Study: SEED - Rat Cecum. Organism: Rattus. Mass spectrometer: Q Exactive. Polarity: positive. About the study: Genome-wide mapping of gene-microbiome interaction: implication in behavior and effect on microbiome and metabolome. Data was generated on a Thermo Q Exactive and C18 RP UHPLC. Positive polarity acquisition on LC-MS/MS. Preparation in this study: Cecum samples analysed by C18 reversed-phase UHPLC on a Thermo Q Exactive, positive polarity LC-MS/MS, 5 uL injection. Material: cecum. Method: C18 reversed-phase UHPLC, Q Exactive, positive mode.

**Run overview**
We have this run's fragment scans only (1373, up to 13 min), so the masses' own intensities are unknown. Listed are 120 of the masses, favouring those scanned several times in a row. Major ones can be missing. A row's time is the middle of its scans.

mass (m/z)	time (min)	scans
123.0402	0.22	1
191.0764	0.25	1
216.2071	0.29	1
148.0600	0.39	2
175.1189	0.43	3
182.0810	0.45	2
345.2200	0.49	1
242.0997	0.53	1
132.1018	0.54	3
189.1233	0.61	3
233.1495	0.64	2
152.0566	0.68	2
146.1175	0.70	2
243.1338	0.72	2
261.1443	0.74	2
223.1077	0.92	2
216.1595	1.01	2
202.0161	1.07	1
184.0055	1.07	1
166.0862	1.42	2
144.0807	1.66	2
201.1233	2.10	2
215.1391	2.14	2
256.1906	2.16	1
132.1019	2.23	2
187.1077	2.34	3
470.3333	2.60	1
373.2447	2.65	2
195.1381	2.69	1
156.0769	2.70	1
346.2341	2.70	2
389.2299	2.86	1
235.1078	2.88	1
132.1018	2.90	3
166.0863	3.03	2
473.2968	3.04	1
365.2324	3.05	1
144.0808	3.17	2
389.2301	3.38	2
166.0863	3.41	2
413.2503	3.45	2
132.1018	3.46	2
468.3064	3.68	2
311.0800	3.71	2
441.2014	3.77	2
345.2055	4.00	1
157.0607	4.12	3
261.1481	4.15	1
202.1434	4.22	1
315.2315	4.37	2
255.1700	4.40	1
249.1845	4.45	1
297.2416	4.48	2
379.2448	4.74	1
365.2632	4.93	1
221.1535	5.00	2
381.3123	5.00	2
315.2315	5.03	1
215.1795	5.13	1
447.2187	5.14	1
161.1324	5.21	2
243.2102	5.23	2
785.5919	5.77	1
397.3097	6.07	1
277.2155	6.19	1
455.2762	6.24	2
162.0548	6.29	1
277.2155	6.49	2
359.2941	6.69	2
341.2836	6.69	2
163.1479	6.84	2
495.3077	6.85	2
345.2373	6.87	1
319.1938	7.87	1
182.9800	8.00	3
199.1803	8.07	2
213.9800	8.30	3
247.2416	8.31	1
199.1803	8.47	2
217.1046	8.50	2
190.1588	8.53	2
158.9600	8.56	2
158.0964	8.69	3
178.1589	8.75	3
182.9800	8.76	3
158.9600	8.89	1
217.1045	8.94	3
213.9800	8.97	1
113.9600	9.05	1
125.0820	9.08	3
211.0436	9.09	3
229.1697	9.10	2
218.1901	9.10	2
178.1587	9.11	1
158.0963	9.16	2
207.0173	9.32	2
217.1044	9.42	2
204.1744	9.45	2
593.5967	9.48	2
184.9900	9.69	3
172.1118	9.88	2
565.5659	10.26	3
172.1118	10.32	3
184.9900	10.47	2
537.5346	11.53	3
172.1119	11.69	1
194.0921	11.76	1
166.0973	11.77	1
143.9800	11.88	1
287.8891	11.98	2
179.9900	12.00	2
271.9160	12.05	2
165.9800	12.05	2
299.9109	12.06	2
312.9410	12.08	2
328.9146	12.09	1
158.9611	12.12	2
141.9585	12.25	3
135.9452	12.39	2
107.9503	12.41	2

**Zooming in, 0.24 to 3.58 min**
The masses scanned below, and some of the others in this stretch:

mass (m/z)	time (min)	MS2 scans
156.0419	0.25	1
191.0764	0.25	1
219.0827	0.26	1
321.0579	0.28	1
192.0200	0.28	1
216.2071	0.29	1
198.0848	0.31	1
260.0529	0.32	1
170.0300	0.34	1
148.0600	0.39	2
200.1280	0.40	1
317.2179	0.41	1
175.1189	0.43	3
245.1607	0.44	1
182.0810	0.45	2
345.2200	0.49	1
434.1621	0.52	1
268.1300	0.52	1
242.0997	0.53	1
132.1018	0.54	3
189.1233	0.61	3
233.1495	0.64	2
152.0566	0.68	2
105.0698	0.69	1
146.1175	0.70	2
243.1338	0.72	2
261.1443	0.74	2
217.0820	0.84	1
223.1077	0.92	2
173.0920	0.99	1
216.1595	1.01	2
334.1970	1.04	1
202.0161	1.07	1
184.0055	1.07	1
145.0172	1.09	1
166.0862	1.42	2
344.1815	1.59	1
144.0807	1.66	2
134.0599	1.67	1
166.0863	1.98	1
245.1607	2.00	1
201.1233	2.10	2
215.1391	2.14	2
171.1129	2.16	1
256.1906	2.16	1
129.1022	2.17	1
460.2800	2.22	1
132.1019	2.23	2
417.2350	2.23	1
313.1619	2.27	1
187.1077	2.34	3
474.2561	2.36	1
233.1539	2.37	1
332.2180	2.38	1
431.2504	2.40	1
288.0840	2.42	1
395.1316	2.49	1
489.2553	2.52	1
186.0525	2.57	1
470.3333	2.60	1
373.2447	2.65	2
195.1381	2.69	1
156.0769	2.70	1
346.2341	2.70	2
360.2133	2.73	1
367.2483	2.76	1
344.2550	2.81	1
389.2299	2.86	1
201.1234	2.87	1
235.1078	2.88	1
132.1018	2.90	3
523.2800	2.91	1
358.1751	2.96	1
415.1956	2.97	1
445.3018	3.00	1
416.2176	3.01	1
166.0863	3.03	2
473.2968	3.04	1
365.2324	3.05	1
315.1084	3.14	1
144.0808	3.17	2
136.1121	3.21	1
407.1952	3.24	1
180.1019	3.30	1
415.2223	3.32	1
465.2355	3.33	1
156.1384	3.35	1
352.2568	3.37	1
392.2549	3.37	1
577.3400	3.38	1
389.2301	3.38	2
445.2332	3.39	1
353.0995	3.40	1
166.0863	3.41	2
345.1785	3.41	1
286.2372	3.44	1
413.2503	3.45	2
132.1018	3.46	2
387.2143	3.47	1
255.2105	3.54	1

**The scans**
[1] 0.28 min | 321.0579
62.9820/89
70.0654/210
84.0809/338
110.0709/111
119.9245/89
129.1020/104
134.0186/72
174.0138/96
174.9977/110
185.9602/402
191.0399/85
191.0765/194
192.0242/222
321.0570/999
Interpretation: By mass alone: 129.1020 C6H13N2O+, 110.0709 C5H8N3+, 84.0809 C5H10N+, 70.0654 C4H8N+.

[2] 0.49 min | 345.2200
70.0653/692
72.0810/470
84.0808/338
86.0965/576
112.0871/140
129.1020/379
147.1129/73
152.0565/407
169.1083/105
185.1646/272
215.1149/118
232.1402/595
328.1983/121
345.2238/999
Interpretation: By mass alone: 147.1129 C6H15N2O2+, 129.1020 C6H13N2O+, 86.0965 C5H12N+, 84.0808 C5H10N+, 72.0810 C4H10N+, 70.0653 C4H8N+.

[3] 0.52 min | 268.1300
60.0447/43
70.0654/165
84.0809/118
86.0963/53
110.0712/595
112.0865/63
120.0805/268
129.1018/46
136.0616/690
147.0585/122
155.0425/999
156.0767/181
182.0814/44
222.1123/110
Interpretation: By mass alone: 156.0767 C6H10N3O2+, 136.0616 C5H6N5+, 120.0805 C8H10N+, 112.0865 C5H10N3+, 110.0712 C5H8N3+, 86.0963 C5H12N+, 84.0809 C5H10N+, 70.0654 C4H8N+.

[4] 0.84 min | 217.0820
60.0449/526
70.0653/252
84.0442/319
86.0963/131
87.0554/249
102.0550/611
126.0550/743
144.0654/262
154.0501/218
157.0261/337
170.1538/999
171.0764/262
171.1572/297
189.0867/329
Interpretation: Composition C8H13N2O5+; not identified further.
Peak formulas, by exact mass:
60.0449 C2H6NO+
70.0653 C4H8N+
84.0442 C4H6NO+
86.0963 C5H12N+
87.0554 C3H7N2O+
102.0550 C4H8NO2+
126.0550 C6H8NO2+
144.0654 C6H10NO3+
154.0501 C7H8NO3+
171.0764 C7H11N2O3+
189.0867 C7H13N2O4+

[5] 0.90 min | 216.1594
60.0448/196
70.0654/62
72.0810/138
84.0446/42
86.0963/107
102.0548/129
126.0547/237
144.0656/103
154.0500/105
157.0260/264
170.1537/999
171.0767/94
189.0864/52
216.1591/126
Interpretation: C11H22NO3+; most likely C11H21NO3 as [M+H]+. No structure assigned.
Ranked candidates for C11H21NO3 [M+H]+:
0.22 CCC(C)C(NC(C)CC(C)=O)C(=O)O
0.11 CC(=O)CC(C)NC(CC(C)C)C(=O)O
0.67 not listed
Peak formulas, by exact mass:
60.0448 C2H6NO+
70.0654 C4H8N+
72.0810 C4H10N+
84.0446 C4H6NO+
86.0963 C5H12N+
102.0548 C4H8NO2+
144.0656 C6H10NO3+
170.1537 C10H20NO+
216.1591 C11H22NO3+ precursor

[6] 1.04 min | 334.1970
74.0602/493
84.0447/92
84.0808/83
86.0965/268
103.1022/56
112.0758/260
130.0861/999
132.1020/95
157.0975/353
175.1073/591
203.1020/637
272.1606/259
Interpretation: [M+H]+ of C14H27N3O6; a weak lead is Thr-Thr-Leu, CC(C)CC(NC(=O)C(NC(=O)C(N)C(C)O)C(C)O)C(=O)O or something close to it. Class: Polypeptides.
Ranked candidates for C14H27N3O6 [M+H]+:
0.15 Thr-Thr-Leu, CC(C)CC(NC(=O)C(NC(=O)C(N)C(C)O)C(C)O)C(=O)O
0.11 Thr-Thr-Ile, CCC(C)C(NC(=O)C(NC(=O)C(N)C(C)O)C(C)O)C(=O)O
0.74 not listed
Peak formulas, by exact mass:
74.0602 C3H8NO+
84.0447 C4H6NO+
84.0808 C5H10N+
86.0965 C5H12N+
112.0758 C6H10NO+
130.0861 C6H12NO2+
132.1020 C6H14NO2+
157.0975 C7H13N2O2+
175.1073 C7H15N2O3+
203.1020 C8H15N2O4+
272.1606 C12H22N3O4+

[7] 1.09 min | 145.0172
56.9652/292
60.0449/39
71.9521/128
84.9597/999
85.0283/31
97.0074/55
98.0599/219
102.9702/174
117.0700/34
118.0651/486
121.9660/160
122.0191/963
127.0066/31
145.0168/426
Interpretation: Precursor loses C3H6 to 102.9702.

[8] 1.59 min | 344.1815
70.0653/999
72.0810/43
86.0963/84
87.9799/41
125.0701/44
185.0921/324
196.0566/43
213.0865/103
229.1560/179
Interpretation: [M+H]+ of C15H25N3O6; a weak lead is Asp-Pro-Ile, CCC(C)C(NC(=O)C1CCCN1C(=O)C(N)CC(=O)O)C(=O)O or something close to it.
Ranked candidates for C15H25N3O6 [M+H]+:
0.24 Asp-Pro-Ile, CCC(C)C(NC(=O)C1CCCN1C(=O)C(N)CC(=O)O)C(=O)O
0.16 Asp-Pro-Leu, CC(C)CC(NC(=O)C1CCCN1C(=O)C(N)CC(=O)O)C(=O)O
0.60 not listed
Peak formulas, by exact mass:
70.0653 C4H8N+
72.0810 C4H10N+
86.0963 C5H12N+
125.0701 C6H9N2O+
185.0921 C8H13N2O3+
196.0566 C4H10N3O6+
213.0865 C9H13N2O4+

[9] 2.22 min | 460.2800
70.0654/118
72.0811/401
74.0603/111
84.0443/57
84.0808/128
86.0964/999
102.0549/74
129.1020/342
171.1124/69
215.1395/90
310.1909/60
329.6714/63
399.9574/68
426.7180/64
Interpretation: Ranked ion formulas (unconfirmed): C25H38N3O5+, score 0.59. If right, neutral C25H37N3O5, [M+H]+. Assuming C25H38N3O5+: fragments: 310.1909 C19H24N3O+, 215.1395 C10H19N2O3+, 171.1124 C8H15N2O2+, 129.1020 C6H13N2O+, 102.0549 C4H8NO2+, 86.0964 C5H12N+, 84.0808 C5H10N+, 84.0443 C4H6NO+, 74.0603 C3H8NO+, 72.0811 C4H10N+, 70.0654 C4H8N+.

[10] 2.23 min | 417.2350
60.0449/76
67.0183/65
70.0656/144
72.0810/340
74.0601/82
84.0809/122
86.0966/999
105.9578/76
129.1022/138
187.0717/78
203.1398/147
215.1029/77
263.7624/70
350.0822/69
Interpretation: Tentative composition C18H33N4O7+.
Peak formulas, by exact mass:
60.0449 C2H6NO+
67.0183 C4H3O+
70.0656 C4H8N+
72.0810 C4H10N+
74.0601 C3H8NO+
84.0809 C5H10N+
86.0966 C5H12N+
129.1022 C6H13N2O+
187.0717 C7H11N2O4+
203.1398 C9H19N2O3+
215.1029 C9H15N2O4+

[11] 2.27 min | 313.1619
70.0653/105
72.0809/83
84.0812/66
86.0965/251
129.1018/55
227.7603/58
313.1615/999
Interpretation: By mass alone: 86.0965 C5H12N+, 84.0812 C5H10N+, 72.0809 C4H10N+, 70.0653 C4H8N+.

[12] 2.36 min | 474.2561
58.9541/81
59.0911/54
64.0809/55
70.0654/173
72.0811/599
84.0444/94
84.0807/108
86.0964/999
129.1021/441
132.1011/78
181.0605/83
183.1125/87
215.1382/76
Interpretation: Composition C20H36N5O8+; not identified further. A better scan would help confirm this.
Peak formulas, by exact mass:
70.0654 C4H8N+
72.0811 C4H10N+
84.0444 C4H6NO+
84.0807 C5H10N+
86.0964 C5H12N+
129.1021 C6H13N2O+
132.1011 C6H14NO2+
181.0605 C8H9N2O3+
183.1125 C9H15N2O2+
215.1382 C10H19N2O3+

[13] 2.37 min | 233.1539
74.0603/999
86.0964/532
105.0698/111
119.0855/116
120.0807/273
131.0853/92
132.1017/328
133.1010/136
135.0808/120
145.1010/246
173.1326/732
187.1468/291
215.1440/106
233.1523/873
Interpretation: Precursor loses H2O to 215.1440, C2H4O2 to 173.1326. By mass alone: 173.1326 C13H17+, 145.1010 C11H13+, 135.0808 C9H11O+, 133.1010 C10H13+, 131.0853 C10H11+, 119.0855 C9H11+, 105.0698 C8H9+, 86.0964 C5H12N+.

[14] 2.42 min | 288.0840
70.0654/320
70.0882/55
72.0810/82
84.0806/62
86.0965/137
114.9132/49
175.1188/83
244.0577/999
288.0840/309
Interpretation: Tentative composition C13H15NNaO5+.
Peak formulas, by exact mass:
70.0654 C4H8N+
72.0810 C4H10N+
84.0806 C5H10N+
86.0965 C5H12N+
244.0577 C11H11NNaO4+
288.0840 C13H15NNaO5+ precursor

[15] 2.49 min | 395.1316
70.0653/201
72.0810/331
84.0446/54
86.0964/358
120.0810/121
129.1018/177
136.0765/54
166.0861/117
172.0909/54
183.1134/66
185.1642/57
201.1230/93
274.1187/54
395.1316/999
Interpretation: By mass alone: 120.0810 C8H10N+, 86.0964 C5H12N+, 84.0446 C4H6NO+, 72.0810 C4H10N+, 70.0653 C4H8N+.

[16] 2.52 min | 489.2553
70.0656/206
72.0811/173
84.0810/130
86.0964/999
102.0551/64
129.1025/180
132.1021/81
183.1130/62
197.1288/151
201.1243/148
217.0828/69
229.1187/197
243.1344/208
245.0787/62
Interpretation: C21H37N4O9+; most likely C21H36N4O9 as [M+H]+. No structure assigned.
Peak formulas, by exact mass:
70.0656 C4H8N+
72.0811 C4H10N+
84.0810 C5H10N+
86.0964 C5H12N+
102.0551 C4H8NO2+
129.1025 C6H13N2O+
132.1021 C6H14NO2+
183.1130 C9H15N2O2+
197.1288 C10H17N2O2+
229.1187 C10H17N2O4+
243.1344 C11H19N2O4+

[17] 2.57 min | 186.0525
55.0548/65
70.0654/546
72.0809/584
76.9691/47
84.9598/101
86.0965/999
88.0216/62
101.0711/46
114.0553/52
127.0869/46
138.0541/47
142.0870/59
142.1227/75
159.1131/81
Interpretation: Composition C9H9NNaO2+; not identified further. This ion alone may not settle the call. Much of the strong signal is not assigned to this ion.

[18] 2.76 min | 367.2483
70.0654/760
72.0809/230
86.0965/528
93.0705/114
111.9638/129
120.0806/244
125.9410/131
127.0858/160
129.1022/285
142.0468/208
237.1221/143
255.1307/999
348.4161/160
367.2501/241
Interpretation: By mass alone: 129.1022 C6H13N2O+, 120.0806 C8H10N+, 93.0705 C7H9+, 86.0965 C5H12N+, 72.0809 C4H10N+, 70.0654 C4H8N+.

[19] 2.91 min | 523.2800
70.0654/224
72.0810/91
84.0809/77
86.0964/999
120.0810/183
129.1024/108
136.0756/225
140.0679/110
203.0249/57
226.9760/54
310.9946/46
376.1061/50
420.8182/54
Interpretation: By mass alone: 136.0756 C8H10NO+, 129.1024 C6H13N2O+, 120.0810 C8H10N+, 86.0964 C5H12N+, 84.0809 C5H10N+, 72.0810 C4H10N+, 70.0654 C4H8N+.

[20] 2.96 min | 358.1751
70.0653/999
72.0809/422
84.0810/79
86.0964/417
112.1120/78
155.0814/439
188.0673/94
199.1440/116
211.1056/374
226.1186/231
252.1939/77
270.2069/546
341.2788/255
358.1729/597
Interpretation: By mass alone: 155.0814 C7H11N2O2+, 112.1120 C7H14N+, 86.0964 C5H12N+, 84.0810 C5H10N+, 72.0809 C4H10N+, 70.0653 C4H8N+.

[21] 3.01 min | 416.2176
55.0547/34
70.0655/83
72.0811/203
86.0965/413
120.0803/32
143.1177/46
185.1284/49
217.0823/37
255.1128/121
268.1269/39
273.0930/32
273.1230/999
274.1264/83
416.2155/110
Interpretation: Ranked ion formulas (unconfirmed): C22H30N3O5+, score 0.62. If right, neutral C22H29N3O5, [M+H]+. Assuming C22H30N3O5+: fragments: 273.1230 C15H17N2O3+, 255.1128 C15H15N2O2+, 185.1284 C9H17N2O2+, 143.1177 C7H15N2O+, 86.0965 C5H12N+, 72.0811 C4H10N+, 70.0655 C4H8N+.

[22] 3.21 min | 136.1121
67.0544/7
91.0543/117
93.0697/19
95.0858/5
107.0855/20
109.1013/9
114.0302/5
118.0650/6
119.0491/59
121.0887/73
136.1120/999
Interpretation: Composition C9H14N+; not identified further. A better scan would help confirm this.
Peak formulas, by exact mass:
67.0544 C5H7+
91.0543 C7H7+
93.0697 C7H9+
95.0858 C7H11+
107.0855 C8H11+
109.1013 C8H13+
121.0887 C8H11N+•
136.1120 C9H14N+ precursor

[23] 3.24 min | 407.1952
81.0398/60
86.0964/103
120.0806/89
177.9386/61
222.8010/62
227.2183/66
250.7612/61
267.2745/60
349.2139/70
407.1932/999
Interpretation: Tentative composition C22H28N2NaO4+. This ion alone may not settle the call.

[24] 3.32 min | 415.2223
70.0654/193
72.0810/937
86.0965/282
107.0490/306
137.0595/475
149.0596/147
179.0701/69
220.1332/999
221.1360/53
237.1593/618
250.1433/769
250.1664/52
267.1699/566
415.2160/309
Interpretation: C23H31N2O5+; most likely C23H30N2O5 as [M+H]+. No structure assigned.
Ranked candidates for C23H30N2O5 [M+H]+:
0.21 COc1cc(CCC(=O)NCCCCNC(=O)CCc2ccc(O)cc2)ccc1O (in silico)
0.79 not listed
Peak formulas, by exact mass:
70.0654 C4H8N+
72.0810 C4H10N+
86.0965 C5H12N+
107.0490 C7H7O+
137.0595 C8H9O2+
149.0596 C9H9O2+
179.0701 C10H11O3+
220.1332 C13H18NO2+
237.1593 C13H21N2O2+
250.1433 C14H20NO3+
267.1699 C14H23N2O3+

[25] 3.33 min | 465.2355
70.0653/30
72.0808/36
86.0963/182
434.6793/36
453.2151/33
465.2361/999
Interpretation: By mass alone: 86.0963 C5H12N+, 72.0808 C4H10N+, 70.0653 C4H8N+.

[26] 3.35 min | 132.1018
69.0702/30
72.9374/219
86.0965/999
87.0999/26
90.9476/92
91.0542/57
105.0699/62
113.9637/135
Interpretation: [M+H]+ of C6H13NO2; a weak lead is Isoleucine, CCC(C)C(N)C(=O)O or something close to it.
Peak formulas, by exact mass:
86.0965 C5H12N+

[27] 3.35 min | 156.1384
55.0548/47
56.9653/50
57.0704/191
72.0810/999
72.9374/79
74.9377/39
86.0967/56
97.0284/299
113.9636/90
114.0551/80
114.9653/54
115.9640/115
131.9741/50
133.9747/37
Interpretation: C9H18NO+; most likely C9H17NO as [M+H]+. No structure assigned.
Peak formulas, by exact mass:
55.0548 C4H7+
57.0704 C4H9+
72.0810 C4H10N+
86.0967 C5H12N+

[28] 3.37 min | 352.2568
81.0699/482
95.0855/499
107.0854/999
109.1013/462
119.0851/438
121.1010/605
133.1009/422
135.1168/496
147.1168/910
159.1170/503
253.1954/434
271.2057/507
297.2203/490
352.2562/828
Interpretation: By mass alone: 147.1168 C11H15+, 135.1168 C10H15+, 133.1009 C10H13+, 121.1010 C9H13+, 119.0851 C9H11+, 109.1013 C8H13+, 107.0854 C8H11+, 95.0855 C7H11+, 81.0699 C6H9+.

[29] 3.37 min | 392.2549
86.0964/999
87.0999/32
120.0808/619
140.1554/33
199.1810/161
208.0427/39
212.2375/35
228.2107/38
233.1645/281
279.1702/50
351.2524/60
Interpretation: [M+H]+ of C21H33N3O4; a weak lead is Leu-Leu-Phe, CC(C)CC(N)C(=O)NC(CC(C)C)C(=O)NC(Cc1ccccc1)C(=O)O or something close to it. Class: Polypeptides.
Ranked candidates for C21H33N3O4 [M+H]+:
0.21 Leu-Leu-Phe, CC(C)CC(N)C(=O)NC(CC(C)C)C(=O)NC(Cc1ccccc1)C(=O)O
0.05 Ile-Leu-Phe, CCC(C)C(N)C(=O)NC(CC(C)C)C(=O)NC(Cc1ccccc1)C(=O)O
0.05 Leu-Ile-Phe, CCC(C)C(NC(=O)C(N)CC(C)C)C(=O)NC(Cc1ccccc1)C(=O)O
0.04 Ile-Ile-Phe, CCC(C)C(N)C(=O)NC(C(=O)NC(Cc1ccccc1)C(=O)O)C(C)CC
0.65 not listed
Peak formulas, by exact mass:
86.0964 C5H12N+
120.0808 C8H10N+
199.1810 C11H23N2O+
233.1645 C14H21N2O+
279.1702 C15H23N2O3+

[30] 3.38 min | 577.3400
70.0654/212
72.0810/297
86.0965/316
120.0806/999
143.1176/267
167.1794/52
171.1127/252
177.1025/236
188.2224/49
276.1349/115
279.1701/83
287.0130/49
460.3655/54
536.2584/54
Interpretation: By mass alone: 171.1127 C8H15N2O2+, 167.1794 C12H23+, 143.1176 C7H15N2O+, 120.0806 C8H10N+, 86.0965 C5H12N+, 72.0810 C4H10N+, 70.0654 C4H8N+.

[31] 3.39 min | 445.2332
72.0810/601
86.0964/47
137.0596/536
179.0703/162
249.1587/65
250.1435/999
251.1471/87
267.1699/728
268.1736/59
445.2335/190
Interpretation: Tentatively JBIR-94, COc1cc(CCC(=O)NCCCCNC(=O)CCc2ccc(O)c(OC)c2)ccc1O (C24H32N2O6, [M+H]+).
Ranked candidates for C24H32N2O6 [M+H]+:
0.70 JBIR-94, COc1cc(CCC(=O)NCCCCNC(=O)CCc2ccc(O)c(OC)c2)ccc1O
0.30 not listed
Peak formulas, by exact mass:
72.0810 C4H10N+
86.0964 C5H12N+
137.0596 C8H9O2+
179.0703 C10H11O3+
249.1587 C14H21N2O2+
250.1435 C14H20NO3+
267.1699 C14H23N2O3+
445.2335 C24H33N2O6+ precursor

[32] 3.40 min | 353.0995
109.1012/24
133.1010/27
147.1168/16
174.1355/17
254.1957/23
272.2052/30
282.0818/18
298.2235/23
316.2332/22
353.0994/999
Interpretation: Tentative composition C18H18NaO6+.

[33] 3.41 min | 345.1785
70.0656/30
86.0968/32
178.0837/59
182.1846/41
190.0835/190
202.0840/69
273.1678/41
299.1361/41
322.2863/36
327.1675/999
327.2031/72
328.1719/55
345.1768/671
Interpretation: Tentative composition C17H26N2NaO4+. This ion alone may not settle the call.
Peak formulas, by exact mass:
178.0837 C8H13NNaO2+
190.0835 C9H13NNaO2+
202.0840 C10H13NNaO2+
299.1361 C15H20N2NaO3+
327.1675 C17H24N2NaO3+
345.1768 C17H26N2NaO4+ precursor

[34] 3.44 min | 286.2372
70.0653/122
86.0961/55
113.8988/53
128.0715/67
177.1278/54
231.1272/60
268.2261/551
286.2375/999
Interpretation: Composition C16H32NO3+; not identified further.
Peak formulas, by exact mass:
70.0653 C4H8N+
86.0961 C5H12N+
268.2261 C16H30NO2+
286.2375 C16H32NO3+ precursor

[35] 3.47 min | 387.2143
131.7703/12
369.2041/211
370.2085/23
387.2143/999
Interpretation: Composition C21H32NaO5+; not identified further. A better scan would help confirm this.
Peak formulas, by exact mass:
369.2041 C21H30NaO4+
387.2143 C21H32NaO5+ precursor

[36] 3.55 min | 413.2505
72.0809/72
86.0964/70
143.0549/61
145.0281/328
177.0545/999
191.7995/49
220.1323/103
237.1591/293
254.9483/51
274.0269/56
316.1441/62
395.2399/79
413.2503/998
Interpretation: By mass alone: 86.0964 C5H12N+, 72.0809 C4H10N+.

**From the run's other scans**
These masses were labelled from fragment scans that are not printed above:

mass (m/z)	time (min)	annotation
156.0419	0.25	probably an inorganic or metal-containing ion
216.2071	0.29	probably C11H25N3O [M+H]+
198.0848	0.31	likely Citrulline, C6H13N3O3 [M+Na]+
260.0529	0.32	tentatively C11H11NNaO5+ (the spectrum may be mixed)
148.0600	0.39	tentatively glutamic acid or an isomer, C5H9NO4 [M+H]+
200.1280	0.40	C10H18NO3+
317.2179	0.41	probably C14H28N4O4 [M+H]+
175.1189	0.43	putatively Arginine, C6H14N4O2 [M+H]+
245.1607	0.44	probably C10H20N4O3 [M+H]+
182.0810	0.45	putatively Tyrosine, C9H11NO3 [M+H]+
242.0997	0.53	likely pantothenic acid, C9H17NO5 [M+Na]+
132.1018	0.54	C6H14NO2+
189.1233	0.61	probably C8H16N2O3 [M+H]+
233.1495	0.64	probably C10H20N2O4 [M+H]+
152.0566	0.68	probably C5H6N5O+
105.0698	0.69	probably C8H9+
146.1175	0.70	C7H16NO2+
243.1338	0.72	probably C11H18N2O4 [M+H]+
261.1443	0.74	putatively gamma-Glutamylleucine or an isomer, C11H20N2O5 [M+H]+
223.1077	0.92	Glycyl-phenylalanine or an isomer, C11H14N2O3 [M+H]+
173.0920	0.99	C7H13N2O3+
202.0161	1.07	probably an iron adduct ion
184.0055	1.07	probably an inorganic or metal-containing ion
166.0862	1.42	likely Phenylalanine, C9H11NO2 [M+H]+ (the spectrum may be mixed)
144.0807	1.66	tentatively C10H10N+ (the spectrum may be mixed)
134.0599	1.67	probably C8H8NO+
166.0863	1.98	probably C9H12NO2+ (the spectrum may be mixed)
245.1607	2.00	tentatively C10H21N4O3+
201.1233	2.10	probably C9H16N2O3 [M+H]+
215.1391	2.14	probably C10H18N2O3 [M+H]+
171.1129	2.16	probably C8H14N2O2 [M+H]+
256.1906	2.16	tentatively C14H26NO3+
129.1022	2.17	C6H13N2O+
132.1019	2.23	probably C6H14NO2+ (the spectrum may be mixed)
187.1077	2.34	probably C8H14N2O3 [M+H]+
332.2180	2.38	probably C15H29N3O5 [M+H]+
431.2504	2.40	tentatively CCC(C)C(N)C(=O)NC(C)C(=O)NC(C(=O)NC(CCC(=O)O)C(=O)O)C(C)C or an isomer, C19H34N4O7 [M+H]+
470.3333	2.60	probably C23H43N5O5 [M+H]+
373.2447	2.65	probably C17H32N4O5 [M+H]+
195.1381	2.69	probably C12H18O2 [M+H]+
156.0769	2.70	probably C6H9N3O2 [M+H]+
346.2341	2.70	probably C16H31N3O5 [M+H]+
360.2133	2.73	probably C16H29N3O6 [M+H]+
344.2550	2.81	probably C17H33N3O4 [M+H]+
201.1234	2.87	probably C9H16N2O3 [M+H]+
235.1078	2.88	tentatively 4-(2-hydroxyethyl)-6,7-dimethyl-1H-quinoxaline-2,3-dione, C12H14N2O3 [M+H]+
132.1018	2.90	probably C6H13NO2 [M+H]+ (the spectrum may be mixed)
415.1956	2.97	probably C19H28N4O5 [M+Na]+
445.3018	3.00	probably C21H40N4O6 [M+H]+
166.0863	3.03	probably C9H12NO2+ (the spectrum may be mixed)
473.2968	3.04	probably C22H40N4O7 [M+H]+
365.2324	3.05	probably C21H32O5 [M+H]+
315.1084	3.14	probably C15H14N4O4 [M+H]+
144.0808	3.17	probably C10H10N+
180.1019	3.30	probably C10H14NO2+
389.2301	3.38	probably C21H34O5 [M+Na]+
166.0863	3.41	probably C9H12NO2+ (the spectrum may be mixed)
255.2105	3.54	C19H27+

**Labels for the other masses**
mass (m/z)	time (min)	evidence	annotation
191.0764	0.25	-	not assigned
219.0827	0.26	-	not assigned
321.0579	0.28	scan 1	not assigned
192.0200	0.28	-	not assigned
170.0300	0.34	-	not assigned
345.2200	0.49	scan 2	not assigned
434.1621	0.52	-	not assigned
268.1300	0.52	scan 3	not assigned
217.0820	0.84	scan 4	C8H13N2O5+
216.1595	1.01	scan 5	probably C11H21NO3 [M+H]+
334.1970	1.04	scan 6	tentatively Thr-Thr-Leu or an isomer, C14H27N3O6 [M+H]+
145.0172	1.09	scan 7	not assigned
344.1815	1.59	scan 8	tentatively Asp-Pro-Ile or an isomer, C15H25N3O6 [M+H]+
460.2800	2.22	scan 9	not assigned
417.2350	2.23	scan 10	tentatively C18H33N4O7+
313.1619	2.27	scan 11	not assigned
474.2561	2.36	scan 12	probably C20H36N5O8+
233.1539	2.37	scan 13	not assigned
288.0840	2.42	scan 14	tentatively C13H15NNaO5+
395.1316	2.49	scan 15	not assigned
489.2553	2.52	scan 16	probably C21H36N4O9 [M+H]+
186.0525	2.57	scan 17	probably C9H9NNaO2+ (the spectrum may be mixed)
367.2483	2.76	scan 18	not assigned
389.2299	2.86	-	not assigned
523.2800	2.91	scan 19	not assigned
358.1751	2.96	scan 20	not assigned
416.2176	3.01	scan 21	not assigned
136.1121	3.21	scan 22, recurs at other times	probably C9H14N+ (perhaps background, or a peak's tail)
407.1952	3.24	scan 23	tentatively C22H28N2NaO4+
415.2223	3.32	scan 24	probably C23H30N2O5 [M+H]+
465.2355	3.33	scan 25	not assigned
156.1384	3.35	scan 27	probably C9H17NO [M+H]+
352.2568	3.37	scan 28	not assigned
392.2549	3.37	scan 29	tentatively Leu-Leu-Phe or an isomer, C21H33N3O4 [M+H]+
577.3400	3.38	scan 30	not assigned
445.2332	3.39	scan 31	tentatively JBIR-94, C24H32N2O6 [M+H]+
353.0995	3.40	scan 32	tentatively C18H18NaO6+
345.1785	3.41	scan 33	tentatively C17H26N2NaO4+
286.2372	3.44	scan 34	C16H32NO3+
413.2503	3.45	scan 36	not assigned
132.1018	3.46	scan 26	tentatively Isoleucine or an isomer, C6H13NO2 [M+H]+
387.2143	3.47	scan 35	probably C21H32NaO5+